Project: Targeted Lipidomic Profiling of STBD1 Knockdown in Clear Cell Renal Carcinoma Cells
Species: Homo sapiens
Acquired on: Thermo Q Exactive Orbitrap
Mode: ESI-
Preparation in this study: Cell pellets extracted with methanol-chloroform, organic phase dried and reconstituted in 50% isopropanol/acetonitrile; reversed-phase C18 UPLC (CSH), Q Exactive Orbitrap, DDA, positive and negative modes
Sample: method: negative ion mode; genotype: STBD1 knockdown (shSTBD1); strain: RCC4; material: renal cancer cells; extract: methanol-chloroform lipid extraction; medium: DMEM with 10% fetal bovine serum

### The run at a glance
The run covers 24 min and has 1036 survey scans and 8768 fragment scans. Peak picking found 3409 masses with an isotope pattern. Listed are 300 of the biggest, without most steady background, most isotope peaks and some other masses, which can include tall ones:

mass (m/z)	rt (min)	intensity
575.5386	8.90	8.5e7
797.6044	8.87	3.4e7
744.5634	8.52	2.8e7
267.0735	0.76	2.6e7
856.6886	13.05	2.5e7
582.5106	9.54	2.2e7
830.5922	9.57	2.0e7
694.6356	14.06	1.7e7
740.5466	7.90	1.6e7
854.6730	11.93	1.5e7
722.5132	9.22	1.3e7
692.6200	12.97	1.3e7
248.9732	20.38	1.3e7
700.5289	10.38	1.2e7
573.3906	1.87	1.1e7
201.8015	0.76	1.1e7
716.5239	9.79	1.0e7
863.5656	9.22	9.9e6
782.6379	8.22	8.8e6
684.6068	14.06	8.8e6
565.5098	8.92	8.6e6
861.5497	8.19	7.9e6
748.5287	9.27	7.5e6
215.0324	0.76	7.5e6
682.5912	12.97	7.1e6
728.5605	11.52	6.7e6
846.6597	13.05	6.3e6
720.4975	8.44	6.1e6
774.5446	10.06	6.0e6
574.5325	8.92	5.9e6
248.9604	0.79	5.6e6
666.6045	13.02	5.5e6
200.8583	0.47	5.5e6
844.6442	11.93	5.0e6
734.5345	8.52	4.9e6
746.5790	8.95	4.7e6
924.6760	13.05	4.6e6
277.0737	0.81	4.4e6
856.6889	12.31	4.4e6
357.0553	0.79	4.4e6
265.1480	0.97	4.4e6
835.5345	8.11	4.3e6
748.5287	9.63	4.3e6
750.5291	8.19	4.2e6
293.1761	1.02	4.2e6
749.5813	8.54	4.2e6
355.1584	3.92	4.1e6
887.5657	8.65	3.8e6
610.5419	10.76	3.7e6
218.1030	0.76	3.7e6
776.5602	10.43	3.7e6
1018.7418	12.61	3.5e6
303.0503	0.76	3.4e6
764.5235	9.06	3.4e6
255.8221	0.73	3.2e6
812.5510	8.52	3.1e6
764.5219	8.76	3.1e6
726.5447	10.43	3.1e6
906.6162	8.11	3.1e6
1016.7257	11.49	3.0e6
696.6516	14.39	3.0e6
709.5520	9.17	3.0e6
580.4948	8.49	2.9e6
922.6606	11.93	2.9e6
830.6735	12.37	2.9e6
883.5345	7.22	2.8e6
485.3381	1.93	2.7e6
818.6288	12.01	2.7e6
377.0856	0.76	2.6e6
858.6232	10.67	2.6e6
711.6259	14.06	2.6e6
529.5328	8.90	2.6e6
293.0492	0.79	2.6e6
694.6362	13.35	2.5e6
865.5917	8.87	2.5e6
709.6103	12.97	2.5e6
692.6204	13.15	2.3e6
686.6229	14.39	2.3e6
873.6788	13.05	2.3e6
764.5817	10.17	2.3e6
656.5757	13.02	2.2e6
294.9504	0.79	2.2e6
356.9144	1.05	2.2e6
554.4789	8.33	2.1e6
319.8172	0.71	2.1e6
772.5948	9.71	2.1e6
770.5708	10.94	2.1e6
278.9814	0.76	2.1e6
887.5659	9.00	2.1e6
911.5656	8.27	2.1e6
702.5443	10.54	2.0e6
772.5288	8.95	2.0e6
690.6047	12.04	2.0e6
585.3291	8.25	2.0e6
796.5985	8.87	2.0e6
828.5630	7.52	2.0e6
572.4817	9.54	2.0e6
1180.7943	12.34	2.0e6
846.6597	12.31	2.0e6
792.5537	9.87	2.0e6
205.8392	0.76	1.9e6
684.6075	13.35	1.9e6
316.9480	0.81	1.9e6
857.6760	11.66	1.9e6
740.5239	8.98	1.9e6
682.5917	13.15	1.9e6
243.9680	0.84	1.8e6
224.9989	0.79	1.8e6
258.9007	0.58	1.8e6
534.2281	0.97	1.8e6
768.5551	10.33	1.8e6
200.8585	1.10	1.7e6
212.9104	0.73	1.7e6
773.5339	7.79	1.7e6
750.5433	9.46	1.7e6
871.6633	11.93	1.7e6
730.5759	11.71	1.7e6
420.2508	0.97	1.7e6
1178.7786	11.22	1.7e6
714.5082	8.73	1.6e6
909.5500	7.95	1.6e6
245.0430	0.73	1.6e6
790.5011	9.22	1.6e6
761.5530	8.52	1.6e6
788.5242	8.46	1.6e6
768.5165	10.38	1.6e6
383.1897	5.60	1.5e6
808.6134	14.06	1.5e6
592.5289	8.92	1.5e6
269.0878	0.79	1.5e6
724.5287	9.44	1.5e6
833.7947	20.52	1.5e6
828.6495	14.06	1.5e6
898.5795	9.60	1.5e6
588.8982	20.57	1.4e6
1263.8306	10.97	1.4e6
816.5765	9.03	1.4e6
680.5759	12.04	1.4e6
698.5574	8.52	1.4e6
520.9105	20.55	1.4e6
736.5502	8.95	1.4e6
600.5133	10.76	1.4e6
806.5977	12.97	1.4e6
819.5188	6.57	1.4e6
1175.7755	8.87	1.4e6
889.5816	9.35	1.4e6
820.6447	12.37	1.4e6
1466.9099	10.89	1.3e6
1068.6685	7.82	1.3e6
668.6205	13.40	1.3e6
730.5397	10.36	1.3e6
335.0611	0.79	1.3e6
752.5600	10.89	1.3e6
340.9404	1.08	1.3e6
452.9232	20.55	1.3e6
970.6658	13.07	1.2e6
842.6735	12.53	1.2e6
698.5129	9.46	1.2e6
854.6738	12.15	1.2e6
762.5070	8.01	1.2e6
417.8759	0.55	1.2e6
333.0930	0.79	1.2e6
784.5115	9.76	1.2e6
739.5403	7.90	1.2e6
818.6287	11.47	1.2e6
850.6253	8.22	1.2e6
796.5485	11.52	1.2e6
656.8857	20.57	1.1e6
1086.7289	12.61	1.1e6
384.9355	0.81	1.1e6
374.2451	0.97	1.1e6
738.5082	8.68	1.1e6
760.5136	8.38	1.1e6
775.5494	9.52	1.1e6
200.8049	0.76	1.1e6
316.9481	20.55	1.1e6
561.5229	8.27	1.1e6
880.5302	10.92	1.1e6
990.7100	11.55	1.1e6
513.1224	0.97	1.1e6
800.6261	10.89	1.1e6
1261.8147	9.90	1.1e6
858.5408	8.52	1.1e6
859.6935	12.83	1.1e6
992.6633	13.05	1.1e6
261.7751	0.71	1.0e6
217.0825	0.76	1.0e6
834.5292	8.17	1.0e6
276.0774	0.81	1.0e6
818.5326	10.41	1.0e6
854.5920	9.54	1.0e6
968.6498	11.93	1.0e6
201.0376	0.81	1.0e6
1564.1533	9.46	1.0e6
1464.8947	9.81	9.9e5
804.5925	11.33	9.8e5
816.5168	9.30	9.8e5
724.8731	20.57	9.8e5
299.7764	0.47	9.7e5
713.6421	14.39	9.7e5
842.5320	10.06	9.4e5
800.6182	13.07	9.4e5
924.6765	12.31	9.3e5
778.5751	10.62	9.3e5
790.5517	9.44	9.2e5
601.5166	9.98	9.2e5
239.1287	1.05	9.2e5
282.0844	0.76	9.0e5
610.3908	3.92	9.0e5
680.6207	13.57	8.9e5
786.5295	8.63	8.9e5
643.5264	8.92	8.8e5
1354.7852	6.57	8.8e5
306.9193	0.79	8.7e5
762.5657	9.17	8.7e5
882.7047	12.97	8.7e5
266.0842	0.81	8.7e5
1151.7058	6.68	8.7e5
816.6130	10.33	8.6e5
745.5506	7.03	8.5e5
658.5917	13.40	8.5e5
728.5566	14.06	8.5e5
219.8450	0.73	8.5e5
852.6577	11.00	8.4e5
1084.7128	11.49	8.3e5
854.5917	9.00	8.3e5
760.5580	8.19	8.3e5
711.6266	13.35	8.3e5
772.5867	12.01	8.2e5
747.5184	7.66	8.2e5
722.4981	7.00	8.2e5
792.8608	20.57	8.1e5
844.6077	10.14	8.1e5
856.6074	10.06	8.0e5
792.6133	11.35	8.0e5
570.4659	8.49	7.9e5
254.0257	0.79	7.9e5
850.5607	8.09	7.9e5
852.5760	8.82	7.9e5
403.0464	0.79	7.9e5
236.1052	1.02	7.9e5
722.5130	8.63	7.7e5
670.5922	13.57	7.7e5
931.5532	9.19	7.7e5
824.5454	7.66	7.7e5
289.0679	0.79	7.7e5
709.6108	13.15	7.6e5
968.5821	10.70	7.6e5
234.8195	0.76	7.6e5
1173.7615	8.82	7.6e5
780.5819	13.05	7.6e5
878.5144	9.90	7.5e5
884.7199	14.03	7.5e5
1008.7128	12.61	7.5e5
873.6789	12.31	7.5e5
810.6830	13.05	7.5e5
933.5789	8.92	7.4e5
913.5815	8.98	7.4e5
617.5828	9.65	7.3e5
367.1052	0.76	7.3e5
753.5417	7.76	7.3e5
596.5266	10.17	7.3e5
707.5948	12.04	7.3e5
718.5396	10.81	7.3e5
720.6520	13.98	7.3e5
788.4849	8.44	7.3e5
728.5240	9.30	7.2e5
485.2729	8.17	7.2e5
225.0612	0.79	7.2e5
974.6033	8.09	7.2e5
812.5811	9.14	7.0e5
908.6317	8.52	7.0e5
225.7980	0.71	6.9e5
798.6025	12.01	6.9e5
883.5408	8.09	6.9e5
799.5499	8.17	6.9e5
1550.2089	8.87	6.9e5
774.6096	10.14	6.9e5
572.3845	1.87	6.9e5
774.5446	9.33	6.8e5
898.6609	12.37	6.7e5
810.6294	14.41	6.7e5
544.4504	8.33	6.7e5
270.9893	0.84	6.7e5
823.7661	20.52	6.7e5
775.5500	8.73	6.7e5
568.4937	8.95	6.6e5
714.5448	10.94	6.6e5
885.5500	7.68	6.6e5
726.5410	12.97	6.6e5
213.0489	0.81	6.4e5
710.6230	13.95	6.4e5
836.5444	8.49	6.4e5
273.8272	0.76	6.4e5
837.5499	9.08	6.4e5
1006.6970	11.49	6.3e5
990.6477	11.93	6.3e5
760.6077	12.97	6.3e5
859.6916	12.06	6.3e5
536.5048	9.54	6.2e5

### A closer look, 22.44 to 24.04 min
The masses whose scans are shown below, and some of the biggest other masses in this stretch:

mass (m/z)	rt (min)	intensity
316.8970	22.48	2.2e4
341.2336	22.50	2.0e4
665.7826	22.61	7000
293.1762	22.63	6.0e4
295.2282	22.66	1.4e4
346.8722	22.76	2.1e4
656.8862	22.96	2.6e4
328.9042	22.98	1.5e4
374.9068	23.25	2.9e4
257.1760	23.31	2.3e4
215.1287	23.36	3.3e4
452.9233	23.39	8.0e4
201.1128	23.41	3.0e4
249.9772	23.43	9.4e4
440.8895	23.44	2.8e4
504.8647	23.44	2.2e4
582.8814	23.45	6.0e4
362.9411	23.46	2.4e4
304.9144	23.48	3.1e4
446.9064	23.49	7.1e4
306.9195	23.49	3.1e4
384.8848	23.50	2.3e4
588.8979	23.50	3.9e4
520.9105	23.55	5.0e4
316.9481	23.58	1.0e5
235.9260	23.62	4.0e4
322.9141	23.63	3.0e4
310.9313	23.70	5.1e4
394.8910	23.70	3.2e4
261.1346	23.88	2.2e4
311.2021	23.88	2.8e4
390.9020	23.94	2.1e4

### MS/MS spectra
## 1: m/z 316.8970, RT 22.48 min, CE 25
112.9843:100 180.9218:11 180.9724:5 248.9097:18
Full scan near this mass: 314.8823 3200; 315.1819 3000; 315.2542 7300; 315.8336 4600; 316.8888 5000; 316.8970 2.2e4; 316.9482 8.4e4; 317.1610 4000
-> Likely inorganic or metal-containing ion. Confidence 0.80. The spectrum may be mixed.

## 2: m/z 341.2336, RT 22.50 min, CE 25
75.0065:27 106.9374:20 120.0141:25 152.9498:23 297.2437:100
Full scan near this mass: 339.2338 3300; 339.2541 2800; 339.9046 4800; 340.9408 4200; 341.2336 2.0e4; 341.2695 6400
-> Ion formula C19H33O5-; adduct and structure open. Confidence 0.98.
Peak assignments: m/z 297.2437 C18H33O3-

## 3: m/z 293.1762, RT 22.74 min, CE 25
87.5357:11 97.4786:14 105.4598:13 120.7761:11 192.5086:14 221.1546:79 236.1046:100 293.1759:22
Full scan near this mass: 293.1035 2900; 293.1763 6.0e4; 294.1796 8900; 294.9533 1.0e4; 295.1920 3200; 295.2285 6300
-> C17H25O4-; most likely C17H26O4 as [M-H]-. No structure assigned. Confidence 0.96.
Peak assignments: m/z 293.1759 precursor; m/z 236.1046 C13H16O4-•; m/z 221.1546 C14H21O2-

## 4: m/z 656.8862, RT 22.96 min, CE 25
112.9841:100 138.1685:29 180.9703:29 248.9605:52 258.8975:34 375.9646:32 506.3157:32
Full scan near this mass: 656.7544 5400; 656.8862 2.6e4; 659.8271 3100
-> Likely inorganic or metal-containing ion. Confidence 0.80.

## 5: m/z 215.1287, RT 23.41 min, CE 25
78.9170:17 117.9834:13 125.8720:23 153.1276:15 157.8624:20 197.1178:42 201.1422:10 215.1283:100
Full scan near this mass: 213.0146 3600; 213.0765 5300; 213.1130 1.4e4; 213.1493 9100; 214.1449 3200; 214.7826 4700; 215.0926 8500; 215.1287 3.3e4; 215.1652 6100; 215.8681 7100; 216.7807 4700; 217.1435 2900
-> C11H19O4-; most likely C11H20O4 as [M-H]-. No structure assigned.

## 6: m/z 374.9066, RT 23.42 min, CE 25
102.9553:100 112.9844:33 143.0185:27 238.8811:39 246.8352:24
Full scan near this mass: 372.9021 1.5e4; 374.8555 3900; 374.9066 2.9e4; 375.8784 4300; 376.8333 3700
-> Likely inorganic or metal-containing ion. Confidence 0.65.

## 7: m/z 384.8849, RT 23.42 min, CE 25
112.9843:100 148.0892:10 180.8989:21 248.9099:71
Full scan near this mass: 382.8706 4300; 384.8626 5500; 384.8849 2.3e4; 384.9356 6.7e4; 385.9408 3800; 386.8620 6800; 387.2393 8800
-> Likely inorganic or metal-containing ion. Confidence 0.80. The spectrum may be mixed.

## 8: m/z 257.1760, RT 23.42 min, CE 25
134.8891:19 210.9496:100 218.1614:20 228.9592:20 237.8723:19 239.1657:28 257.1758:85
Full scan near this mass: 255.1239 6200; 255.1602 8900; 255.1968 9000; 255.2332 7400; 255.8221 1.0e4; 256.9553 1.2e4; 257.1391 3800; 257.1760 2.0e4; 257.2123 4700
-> Tentative composition C14H25O4-. Some main peaks are unassigned, so the spectrum may be mixed. The spectrum may be mixed.

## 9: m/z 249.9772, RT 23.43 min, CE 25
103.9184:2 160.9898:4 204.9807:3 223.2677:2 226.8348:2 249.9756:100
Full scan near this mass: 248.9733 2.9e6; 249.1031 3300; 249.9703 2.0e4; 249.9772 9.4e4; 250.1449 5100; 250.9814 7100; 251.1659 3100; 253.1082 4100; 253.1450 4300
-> Likely inorganic or metal-containing ion. This scan alone may not settle the call. Confidence 0.78.

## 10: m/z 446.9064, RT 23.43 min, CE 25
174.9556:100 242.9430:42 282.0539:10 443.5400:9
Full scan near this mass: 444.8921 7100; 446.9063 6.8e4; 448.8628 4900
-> Likely inorganic or metal-containing ion. Confidence 0.65.

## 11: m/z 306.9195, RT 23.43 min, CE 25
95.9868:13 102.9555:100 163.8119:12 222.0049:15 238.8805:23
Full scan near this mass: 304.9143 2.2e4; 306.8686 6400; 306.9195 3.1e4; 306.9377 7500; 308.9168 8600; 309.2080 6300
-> Likely inorganic or metal-containing ion. Confidence 0.65.

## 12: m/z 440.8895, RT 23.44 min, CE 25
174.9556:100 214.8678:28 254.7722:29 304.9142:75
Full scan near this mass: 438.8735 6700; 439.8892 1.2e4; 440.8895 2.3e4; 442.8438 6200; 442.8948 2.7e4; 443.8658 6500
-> Likely inorganic or metal-containing ion. Confidence 0.65.

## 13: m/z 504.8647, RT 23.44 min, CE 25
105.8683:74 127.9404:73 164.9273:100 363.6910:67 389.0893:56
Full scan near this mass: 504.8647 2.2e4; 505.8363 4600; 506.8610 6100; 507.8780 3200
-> Likely inorganic or metal-containing ion. Confidence 0.65.

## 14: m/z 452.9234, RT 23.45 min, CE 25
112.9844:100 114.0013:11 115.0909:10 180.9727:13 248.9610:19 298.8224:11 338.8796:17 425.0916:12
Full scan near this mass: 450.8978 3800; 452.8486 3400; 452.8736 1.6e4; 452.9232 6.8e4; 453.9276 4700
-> Likely inorganic or metal-containing ion. Confidence 0.80.

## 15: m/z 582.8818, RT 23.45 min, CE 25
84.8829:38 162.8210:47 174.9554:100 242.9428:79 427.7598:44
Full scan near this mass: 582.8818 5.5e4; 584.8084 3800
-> Likely inorganic or metal-containing ion. Confidence 0.65.

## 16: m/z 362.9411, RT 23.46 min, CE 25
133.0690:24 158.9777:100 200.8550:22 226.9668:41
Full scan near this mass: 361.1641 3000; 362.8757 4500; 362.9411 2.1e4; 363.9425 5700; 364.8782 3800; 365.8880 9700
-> Likely inorganic or metal-containing ion. Confidence 0.65.

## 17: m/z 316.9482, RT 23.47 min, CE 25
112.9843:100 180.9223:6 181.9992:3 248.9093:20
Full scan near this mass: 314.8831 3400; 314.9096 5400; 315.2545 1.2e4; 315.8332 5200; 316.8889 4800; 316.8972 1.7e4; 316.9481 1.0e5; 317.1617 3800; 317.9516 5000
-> Likely inorganic or metal-containing ion. Confidence 0.80.

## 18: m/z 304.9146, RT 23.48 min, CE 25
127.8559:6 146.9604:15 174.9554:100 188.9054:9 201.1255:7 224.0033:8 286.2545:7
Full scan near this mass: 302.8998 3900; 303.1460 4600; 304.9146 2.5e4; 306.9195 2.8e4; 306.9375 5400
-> Likely inorganic or metal-containing ion. Confidence 0.65.

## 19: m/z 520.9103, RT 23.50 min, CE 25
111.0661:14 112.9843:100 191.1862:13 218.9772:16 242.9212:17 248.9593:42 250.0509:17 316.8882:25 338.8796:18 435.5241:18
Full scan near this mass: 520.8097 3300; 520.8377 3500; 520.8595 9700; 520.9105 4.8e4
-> Likely inorganic or metal-containing ion. Confidence 0.80.

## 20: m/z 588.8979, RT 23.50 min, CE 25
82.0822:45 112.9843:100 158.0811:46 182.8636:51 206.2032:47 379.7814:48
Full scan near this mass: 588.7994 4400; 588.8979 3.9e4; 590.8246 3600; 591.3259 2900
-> Likely inorganic or metal-containing ion. This scan alone may not settle the call. Confidence 0.78.

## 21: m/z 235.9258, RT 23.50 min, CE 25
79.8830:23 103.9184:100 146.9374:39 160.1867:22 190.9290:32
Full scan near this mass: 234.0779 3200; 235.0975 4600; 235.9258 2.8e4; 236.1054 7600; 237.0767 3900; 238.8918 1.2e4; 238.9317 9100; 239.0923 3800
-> Likely inorganic or metal-containing ion. Confidence 0.65.

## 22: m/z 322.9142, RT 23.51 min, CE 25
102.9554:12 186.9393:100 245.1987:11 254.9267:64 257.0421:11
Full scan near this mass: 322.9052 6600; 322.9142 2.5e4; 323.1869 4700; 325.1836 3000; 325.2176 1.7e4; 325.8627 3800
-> Likely inorganic or metal-containing ion. Confidence 0.65.

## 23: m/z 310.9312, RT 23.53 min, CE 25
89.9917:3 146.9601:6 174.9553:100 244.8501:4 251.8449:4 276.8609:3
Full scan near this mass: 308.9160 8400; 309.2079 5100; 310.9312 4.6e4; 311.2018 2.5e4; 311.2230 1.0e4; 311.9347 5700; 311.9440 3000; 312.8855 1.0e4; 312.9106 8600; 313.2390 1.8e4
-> Likely inorganic or metal-containing ion. Confidence 0.65.

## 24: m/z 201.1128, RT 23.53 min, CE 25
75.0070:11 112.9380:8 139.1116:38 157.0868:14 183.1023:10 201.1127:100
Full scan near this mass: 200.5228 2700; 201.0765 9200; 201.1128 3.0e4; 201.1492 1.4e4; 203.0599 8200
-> Tentative composition C10H17O4-.

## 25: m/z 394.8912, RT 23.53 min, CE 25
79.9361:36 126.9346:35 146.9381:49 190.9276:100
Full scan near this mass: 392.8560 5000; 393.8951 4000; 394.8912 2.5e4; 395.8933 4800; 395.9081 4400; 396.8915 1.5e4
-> Likely inorganic or metal-containing ion. Confidence 0.65.

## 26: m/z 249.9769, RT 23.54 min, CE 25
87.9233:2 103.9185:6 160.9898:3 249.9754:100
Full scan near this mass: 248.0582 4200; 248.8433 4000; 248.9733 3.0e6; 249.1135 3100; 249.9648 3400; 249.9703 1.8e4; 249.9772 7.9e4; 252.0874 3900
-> Likely inorganic or metal-containing ion. This scan alone may not settle the call. Confidence 0.77.

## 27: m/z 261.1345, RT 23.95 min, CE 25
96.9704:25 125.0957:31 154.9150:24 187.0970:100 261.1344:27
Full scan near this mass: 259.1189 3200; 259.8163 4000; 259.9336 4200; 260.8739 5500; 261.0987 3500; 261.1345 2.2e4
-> Ion formula C12H21O6-; adduct and structure open. Confidence 0.96.
Peak assignments: m/z 261.1344 precursor; m/z 187.0970 C9H15O4-

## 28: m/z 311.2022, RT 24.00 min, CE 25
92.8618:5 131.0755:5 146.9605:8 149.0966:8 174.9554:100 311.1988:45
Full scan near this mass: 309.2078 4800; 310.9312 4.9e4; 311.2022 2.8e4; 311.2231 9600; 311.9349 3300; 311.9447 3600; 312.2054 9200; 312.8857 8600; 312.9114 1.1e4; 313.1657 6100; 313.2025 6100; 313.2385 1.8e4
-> Tentative composition C21H27O2-. Some main peaks are unassigned, so the spectrum may be mixed. The spectrum may be mixed.

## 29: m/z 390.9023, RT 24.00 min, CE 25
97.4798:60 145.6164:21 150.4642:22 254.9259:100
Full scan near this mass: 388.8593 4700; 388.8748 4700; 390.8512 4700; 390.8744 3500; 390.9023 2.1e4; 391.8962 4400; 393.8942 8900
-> Likely salt cluster ion: C2H7N2O13Na2K2-. This scan alone may not settle the call. Confidence 0.95.

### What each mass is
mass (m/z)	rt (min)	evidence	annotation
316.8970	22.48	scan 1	probably an inorganic or metal-containing ion
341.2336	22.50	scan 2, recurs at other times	C19H33O5- (perhaps background, or a peak's tail)
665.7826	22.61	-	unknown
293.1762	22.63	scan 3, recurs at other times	probably C17H26O4 [M-H]- (perhaps background, or a peak's tail)
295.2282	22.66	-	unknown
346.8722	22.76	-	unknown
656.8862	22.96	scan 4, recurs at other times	probably an inorganic or metal-containing ion (perhaps background, or a peak's tail)
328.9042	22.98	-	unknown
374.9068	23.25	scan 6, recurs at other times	probably an inorganic or metal-containing ion (perhaps background, or a peak's tail)
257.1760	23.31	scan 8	tentatively C14H25O4- (the spectrum may be mixed)
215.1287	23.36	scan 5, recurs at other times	probably C11H20O4 [M-H]- (perhaps background, or a peak's tail)
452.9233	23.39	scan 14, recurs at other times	probably an inorganic or metal-containing ion (perhaps background, or a peak's tail)
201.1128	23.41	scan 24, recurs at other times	tentatively C10H17O4- (perhaps background, or a peak's tail)
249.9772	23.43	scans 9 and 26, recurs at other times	probably an inorganic or metal-containing ion (perhaps background, or a peak's tail)
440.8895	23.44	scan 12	probably an inorganic or metal-containing ion
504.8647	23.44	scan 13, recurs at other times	probably an inorganic or metal-containing ion (perhaps background, or a peak's tail)
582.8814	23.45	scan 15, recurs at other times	probably an inorganic or metal-containing ion (perhaps background, or a peak's tail)
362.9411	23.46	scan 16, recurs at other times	probably an inorganic or metal-containing ion (perhaps background, or a peak's tail)
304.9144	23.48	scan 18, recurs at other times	probably an inorganic or metal-containing ion (perhaps background, or a peak's tail)
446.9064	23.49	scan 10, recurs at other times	probably an inorganic or metal-containing ion (perhaps background, or a peak's tail)
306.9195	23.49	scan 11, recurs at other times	probably an inorganic or metal-containing ion (perhaps background, or a peak's tail)
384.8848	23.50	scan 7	probably an inorganic or metal-containing ion
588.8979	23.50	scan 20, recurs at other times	probably an inorganic or metal-containing ion (perhaps background, or a peak's tail)
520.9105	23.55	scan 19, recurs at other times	probably an inorganic or metal-containing ion (perhaps background, or a peak's tail)
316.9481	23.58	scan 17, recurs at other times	probably an inorganic or metal-containing ion (perhaps background, or a peak's tail)
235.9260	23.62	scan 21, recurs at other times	probably an inorganic or metal-containing ion (perhaps background, or a peak's tail)
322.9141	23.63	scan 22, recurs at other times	probably an inorganic or metal-containing ion (perhaps background, or a peak's tail)
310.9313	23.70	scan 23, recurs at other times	probably an inorganic or metal-containing ion (perhaps background, or a peak's tail)
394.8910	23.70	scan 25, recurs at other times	probably an inorganic or metal-containing ion (perhaps background, or a peak's tail)
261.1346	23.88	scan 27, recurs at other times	C12H21O6- (perhaps background, or a peak's tail)
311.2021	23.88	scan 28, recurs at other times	tentatively C21H27O2- (the spectrum may be mixed) (perhaps background, or a peak's tail)
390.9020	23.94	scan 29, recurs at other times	probably a salt cluster ion (perhaps background, or a peak's tail)